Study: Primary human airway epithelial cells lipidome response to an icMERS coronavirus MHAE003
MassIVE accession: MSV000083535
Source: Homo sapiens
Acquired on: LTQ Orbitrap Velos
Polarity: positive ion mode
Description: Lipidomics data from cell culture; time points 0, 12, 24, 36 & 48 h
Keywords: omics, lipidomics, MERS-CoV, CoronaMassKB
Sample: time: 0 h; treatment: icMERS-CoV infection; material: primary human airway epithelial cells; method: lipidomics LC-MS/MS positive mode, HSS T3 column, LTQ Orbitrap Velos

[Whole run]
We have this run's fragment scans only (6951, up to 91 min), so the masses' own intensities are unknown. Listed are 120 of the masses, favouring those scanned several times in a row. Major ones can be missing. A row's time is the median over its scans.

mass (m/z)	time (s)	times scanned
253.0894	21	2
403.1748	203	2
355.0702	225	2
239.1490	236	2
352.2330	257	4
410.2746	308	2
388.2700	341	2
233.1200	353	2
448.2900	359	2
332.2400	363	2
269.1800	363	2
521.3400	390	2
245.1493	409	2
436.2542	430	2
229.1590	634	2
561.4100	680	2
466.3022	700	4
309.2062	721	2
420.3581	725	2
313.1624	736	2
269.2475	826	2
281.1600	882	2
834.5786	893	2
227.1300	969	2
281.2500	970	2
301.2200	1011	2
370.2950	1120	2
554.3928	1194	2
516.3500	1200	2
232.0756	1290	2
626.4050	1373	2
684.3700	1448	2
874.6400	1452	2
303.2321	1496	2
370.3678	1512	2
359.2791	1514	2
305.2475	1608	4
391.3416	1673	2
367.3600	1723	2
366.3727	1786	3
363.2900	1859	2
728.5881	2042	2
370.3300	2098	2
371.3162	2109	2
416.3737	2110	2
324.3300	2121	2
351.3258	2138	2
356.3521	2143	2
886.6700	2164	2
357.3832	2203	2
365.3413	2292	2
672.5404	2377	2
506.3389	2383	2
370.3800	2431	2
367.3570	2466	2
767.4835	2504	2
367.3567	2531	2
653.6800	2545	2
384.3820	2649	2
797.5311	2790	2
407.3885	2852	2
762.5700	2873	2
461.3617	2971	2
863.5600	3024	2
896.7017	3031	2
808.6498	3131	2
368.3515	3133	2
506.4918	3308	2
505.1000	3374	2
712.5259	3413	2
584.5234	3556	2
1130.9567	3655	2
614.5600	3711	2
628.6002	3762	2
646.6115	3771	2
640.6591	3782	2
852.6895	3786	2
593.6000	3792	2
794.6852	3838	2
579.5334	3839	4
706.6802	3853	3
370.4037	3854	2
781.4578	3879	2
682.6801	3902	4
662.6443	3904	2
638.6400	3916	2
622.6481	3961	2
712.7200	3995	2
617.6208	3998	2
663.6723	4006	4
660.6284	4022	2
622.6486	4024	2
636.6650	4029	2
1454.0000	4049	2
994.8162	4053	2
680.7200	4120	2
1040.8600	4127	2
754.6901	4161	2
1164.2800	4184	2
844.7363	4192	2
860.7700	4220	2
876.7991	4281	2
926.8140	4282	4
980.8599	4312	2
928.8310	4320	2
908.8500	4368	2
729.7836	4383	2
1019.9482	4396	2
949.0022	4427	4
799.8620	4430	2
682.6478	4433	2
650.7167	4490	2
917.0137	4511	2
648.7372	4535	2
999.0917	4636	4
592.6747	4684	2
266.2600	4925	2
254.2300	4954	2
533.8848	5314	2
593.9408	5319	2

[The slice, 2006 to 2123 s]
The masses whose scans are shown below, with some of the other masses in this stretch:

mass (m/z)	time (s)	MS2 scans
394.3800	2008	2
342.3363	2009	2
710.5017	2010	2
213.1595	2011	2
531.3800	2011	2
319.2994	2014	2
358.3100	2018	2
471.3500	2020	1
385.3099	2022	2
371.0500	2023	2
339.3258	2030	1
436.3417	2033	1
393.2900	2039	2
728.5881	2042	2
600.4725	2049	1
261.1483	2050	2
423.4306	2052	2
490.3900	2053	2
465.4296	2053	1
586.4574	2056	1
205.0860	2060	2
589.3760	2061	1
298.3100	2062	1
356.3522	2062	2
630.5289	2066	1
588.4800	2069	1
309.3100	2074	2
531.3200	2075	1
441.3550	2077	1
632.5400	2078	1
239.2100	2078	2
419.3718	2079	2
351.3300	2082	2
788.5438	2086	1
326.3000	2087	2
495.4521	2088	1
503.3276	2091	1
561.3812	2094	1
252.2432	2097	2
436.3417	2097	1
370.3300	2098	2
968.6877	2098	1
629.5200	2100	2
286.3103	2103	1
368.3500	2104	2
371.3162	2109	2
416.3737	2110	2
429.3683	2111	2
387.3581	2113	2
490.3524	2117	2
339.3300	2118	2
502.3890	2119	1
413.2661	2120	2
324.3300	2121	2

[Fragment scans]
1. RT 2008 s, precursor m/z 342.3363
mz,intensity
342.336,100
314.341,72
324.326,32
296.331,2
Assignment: Ion C21H44NO2+, likely [M+H]+ of C21H43NO2; structure open. Estimated probability 0.89.
Assigned peaks: 342.336 = C21H44NO2+ (precursor) | 324.326 = C21H42NO+ loss of H2O | 314.341 = C20H44NO+ loss of CO

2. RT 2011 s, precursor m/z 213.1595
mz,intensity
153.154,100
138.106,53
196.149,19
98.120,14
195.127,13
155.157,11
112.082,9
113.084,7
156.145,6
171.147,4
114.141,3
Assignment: Ion formula probably C11H21N2O2+. Some main peaks are unassigned, so the spectrum may be mixed.

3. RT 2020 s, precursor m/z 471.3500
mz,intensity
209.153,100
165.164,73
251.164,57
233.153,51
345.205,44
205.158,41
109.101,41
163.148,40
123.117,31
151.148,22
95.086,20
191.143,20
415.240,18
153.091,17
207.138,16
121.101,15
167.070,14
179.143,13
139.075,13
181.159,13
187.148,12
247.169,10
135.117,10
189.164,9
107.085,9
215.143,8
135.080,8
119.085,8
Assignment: Ion C30H47O4+, likely [M+H]+ of C30H46O4; structure open. Estimated probability 0.81.
Assigned peaks: 345.205 = C21H29O4+ | 251.164 = C15H23O3+ | 247.169 = C16H23O2+ | 233.153 = C15H21O2+ | 215.143 = C15H19O+ | 209.153 = C13H21O2+ | 207.138 = C13H19O2+ | 205.158 = C14H21O+ | 191.143 = C13H19O+ | 189.164 = C14H21+ | 187.148 = C14H19+ | 181.159 = C12H21O+ | 179.143 = C12H19O+ | 167.070 = C9H11O3+ | 165.164 = C12H21+ | 163.148 = C12H19+ | 153.091 = C9H13O2+ | 151.148 = C11H19+ | 139.075 = C8H11O2+ | 135.117 = C10H15+ | 135.080 = C9H11O+ | 123.117 = C9H15+ | 121.101 = C9H13+ | 119.085 = C9H11+ | 109.101 = C8H13+ | 107.085 = C8H11+ | 95.086 = C7H11+

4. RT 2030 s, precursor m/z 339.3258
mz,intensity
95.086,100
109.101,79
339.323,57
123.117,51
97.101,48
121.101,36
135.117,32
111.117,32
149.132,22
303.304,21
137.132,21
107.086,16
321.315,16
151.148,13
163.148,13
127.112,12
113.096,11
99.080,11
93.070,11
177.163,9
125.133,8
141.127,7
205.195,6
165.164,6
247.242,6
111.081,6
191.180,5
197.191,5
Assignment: Tentative: FA 22:1 (C22H42O2, [M+H]+). (fatty acid).
Assigned peaks: 339.323 = C22H43O2+ (precursor) | 321.315 = C22H41O+ loss of H2O | 303.304 = C22H39+ loss of 2 H2O | 177.163 = C13H21+ | 165.164 = C12H21+ | 163.148 = C12H19+ | 151.148 = C11H19+ | 149.132 = C11H17+ | 141.127 = C9H17O+ | 137.132 = C10H17+ | 135.117 = C10H15+ | 127.112 = C8H15O+ | 125.133 = C9H17+ | 123.117 = C9H15+ | 121.101 = C9H13+ | 113.096 = C7H13O+ | 111.117 = C8H15+ | 111.081 = C7H11O+ | 109.101 = C8H13+ | 107.086 = C8H11+ | 99.080 = C6H11O+ | 97.101 = C7H13+ | 95.086 = C7H11+ | 93.070 = C7H9+

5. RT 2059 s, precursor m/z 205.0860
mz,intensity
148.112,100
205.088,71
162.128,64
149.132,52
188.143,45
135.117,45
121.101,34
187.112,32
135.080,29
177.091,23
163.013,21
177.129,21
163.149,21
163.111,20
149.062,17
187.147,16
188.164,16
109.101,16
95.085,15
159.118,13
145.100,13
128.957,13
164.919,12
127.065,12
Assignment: Ion formula probably C12H13O3+. Possibly formed in the source.

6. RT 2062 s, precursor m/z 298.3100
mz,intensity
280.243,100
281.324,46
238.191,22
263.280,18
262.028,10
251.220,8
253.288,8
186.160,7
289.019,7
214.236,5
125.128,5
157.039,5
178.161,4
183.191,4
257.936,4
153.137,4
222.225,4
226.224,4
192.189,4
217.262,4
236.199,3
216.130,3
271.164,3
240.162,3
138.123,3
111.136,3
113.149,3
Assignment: Ion formula probably C19H40NO+.

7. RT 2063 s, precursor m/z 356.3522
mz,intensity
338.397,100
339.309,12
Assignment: The ion is C22H46NO2+. Some main peaks are unassigned, so the spectrum may be mixed.

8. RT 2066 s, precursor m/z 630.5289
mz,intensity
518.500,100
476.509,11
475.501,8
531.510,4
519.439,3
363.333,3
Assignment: Reads as inorganic or metal-containing ion. A better scan would help confirm this. Estimated probability 0.69.

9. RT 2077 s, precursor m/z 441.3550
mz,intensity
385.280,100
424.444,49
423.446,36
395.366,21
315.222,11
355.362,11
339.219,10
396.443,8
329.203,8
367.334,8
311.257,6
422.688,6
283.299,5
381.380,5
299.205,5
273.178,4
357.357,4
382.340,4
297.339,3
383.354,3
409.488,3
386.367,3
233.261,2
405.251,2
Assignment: Ion formula probably C24H50NaO5+. This ion alone may not settle the call.

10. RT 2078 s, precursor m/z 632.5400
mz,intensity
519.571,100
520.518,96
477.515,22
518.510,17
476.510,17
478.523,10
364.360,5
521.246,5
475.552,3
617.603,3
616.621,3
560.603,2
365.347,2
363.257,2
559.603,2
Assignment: Reads as inorganic or metal-containing ion. A better scan would help confirm this. Estimated probability 0.77.

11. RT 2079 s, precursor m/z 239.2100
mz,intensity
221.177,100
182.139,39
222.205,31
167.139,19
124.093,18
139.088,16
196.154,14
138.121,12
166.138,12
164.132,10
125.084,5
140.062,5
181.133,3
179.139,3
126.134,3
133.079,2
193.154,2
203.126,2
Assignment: The ion is C14H27N2O+. A better scan would help confirm this. Some main peaks are unassigned, so the spectrum may be mixed.

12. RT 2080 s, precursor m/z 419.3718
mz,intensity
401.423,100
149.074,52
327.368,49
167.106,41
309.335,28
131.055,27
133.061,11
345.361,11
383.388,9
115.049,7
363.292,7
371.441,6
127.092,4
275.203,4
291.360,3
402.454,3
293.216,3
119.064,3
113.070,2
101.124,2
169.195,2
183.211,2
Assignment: Ion formula probably C24H51O5+. A better scan would help confirm this. Some main peaks are unassigned, so the spectrum may be mixed.

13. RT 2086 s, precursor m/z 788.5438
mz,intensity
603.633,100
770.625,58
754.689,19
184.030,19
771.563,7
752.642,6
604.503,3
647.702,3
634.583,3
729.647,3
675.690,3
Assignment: Ion formula probably C42H79NO10P+. Some main peaks are unassigned, so the spectrum may be mixed.

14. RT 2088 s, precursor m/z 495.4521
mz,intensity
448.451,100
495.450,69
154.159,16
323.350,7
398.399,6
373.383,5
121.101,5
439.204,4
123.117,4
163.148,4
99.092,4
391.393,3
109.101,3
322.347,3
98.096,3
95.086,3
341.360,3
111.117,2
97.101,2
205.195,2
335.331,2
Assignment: Fragments with one fitting formula: 154.159 C10H20N+, 121.101 C9H13+. Tentative formulas, best first: C30H59N2O3+ 0.30. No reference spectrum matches.

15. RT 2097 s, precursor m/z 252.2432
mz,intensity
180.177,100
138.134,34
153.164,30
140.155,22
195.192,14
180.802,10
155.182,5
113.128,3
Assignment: The ion is C15H30N3+. A better scan would help confirm this. Some main peaks are unassigned, so the spectrum may be mixed.

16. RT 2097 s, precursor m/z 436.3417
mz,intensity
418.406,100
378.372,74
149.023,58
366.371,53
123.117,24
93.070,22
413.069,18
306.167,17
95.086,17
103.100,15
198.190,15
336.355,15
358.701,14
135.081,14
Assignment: Ion formula probably C26H46NO4+. A better scan would help confirm this.

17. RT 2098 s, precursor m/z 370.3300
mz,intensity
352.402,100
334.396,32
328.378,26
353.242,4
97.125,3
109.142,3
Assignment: The ion is C22H44NO3+. A better scan would help confirm this. Some main peaks are unassigned, so the spectrum may be mixed.

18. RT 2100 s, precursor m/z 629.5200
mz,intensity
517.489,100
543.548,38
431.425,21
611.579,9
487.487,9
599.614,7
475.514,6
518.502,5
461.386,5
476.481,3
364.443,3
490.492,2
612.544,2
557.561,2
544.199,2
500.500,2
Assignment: Reads as inorganic or metal-containing ion. A better scan would help confirm this. Estimated probability 0.77.

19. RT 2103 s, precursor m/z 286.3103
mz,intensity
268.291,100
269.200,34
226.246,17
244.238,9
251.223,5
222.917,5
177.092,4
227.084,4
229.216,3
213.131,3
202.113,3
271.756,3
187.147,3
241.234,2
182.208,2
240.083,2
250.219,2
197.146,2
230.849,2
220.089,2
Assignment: Ion formula probably C18H40NO+. Some main peaks are unassigned, so the spectrum may be mixed.

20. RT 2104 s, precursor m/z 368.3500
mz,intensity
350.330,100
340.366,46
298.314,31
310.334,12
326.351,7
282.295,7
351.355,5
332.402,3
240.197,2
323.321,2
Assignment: Ion formula probably C23H46NO2+. A better scan would help confirm this. Some main peaks are unassigned, so the spectrum may be mixed.

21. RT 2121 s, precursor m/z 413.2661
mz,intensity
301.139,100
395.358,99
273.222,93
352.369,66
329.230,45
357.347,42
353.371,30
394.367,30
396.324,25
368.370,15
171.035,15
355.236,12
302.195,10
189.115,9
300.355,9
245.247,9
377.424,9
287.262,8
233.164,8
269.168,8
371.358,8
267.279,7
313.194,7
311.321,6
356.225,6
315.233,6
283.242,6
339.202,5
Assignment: Ion formula probably C24H38NaO4+.

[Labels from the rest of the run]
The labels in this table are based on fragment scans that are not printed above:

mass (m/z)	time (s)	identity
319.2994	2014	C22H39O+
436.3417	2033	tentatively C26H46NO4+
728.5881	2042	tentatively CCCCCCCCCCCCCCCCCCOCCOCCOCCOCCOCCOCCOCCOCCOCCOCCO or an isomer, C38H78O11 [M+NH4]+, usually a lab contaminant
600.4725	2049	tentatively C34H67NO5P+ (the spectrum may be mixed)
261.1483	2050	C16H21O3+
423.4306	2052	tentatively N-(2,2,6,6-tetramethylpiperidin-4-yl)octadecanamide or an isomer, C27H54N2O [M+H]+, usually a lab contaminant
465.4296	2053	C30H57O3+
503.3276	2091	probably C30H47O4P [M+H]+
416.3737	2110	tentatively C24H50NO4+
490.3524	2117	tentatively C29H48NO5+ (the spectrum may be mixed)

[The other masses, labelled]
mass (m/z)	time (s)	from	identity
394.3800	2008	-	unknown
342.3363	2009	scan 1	probably C21H43NO2 [M+H]+
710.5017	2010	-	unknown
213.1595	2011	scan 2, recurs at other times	tentatively C11H21N2O2+ (the spectrum may be mixed) (perhaps background, or a peak's tail)
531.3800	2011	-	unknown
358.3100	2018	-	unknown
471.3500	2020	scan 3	probably C30H46O4 [M+H]+
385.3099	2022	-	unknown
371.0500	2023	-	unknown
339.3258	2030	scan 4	tentatively FA 22:1 or an isomer, C22H42O2 [M+H]+
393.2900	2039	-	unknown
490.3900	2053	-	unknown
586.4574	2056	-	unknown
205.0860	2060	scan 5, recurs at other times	tentatively C12H13O3+ (perhaps background, or a peak's tail)
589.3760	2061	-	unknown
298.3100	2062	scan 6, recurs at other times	tentatively C19H40NO+ (perhaps background, or a peak's tail)
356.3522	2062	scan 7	probably C22H46NO2+ (the spectrum may be mixed)
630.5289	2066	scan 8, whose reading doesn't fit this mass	unknown
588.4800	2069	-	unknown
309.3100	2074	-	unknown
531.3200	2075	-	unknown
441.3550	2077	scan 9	tentatively C24H50NaO5+
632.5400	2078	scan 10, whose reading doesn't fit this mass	unknown
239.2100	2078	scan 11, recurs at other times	probably C14H27N2O+ (the spectrum may be mixed) (perhaps background, or a peak's tail)
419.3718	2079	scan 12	tentatively C24H51O5+ (the spectrum may be mixed)
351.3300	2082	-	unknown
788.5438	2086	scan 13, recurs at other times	tentatively C42H79NO10P+ (the spectrum may be mixed) (perhaps background, or a peak's tail)
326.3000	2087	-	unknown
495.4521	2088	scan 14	unknown
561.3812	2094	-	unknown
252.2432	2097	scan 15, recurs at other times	probably C15H30N3+ (the spectrum may be mixed) (perhaps background, or a peak's tail)
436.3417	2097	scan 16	tentatively C26H46NO4+
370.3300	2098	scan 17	probably C22H44NO3+ (the spectrum may be mixed)
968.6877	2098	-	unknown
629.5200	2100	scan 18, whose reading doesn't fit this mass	unknown
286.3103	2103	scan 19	tentatively C18H40NO+ (the spectrum may be mixed)
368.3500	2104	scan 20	tentatively C23H46NO2+ (the spectrum may be mixed)
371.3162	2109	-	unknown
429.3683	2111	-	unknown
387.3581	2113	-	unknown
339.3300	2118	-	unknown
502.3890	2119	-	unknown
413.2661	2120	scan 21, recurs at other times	tentatively C24H38NaO4+ (perhaps background, or a peak's tail)
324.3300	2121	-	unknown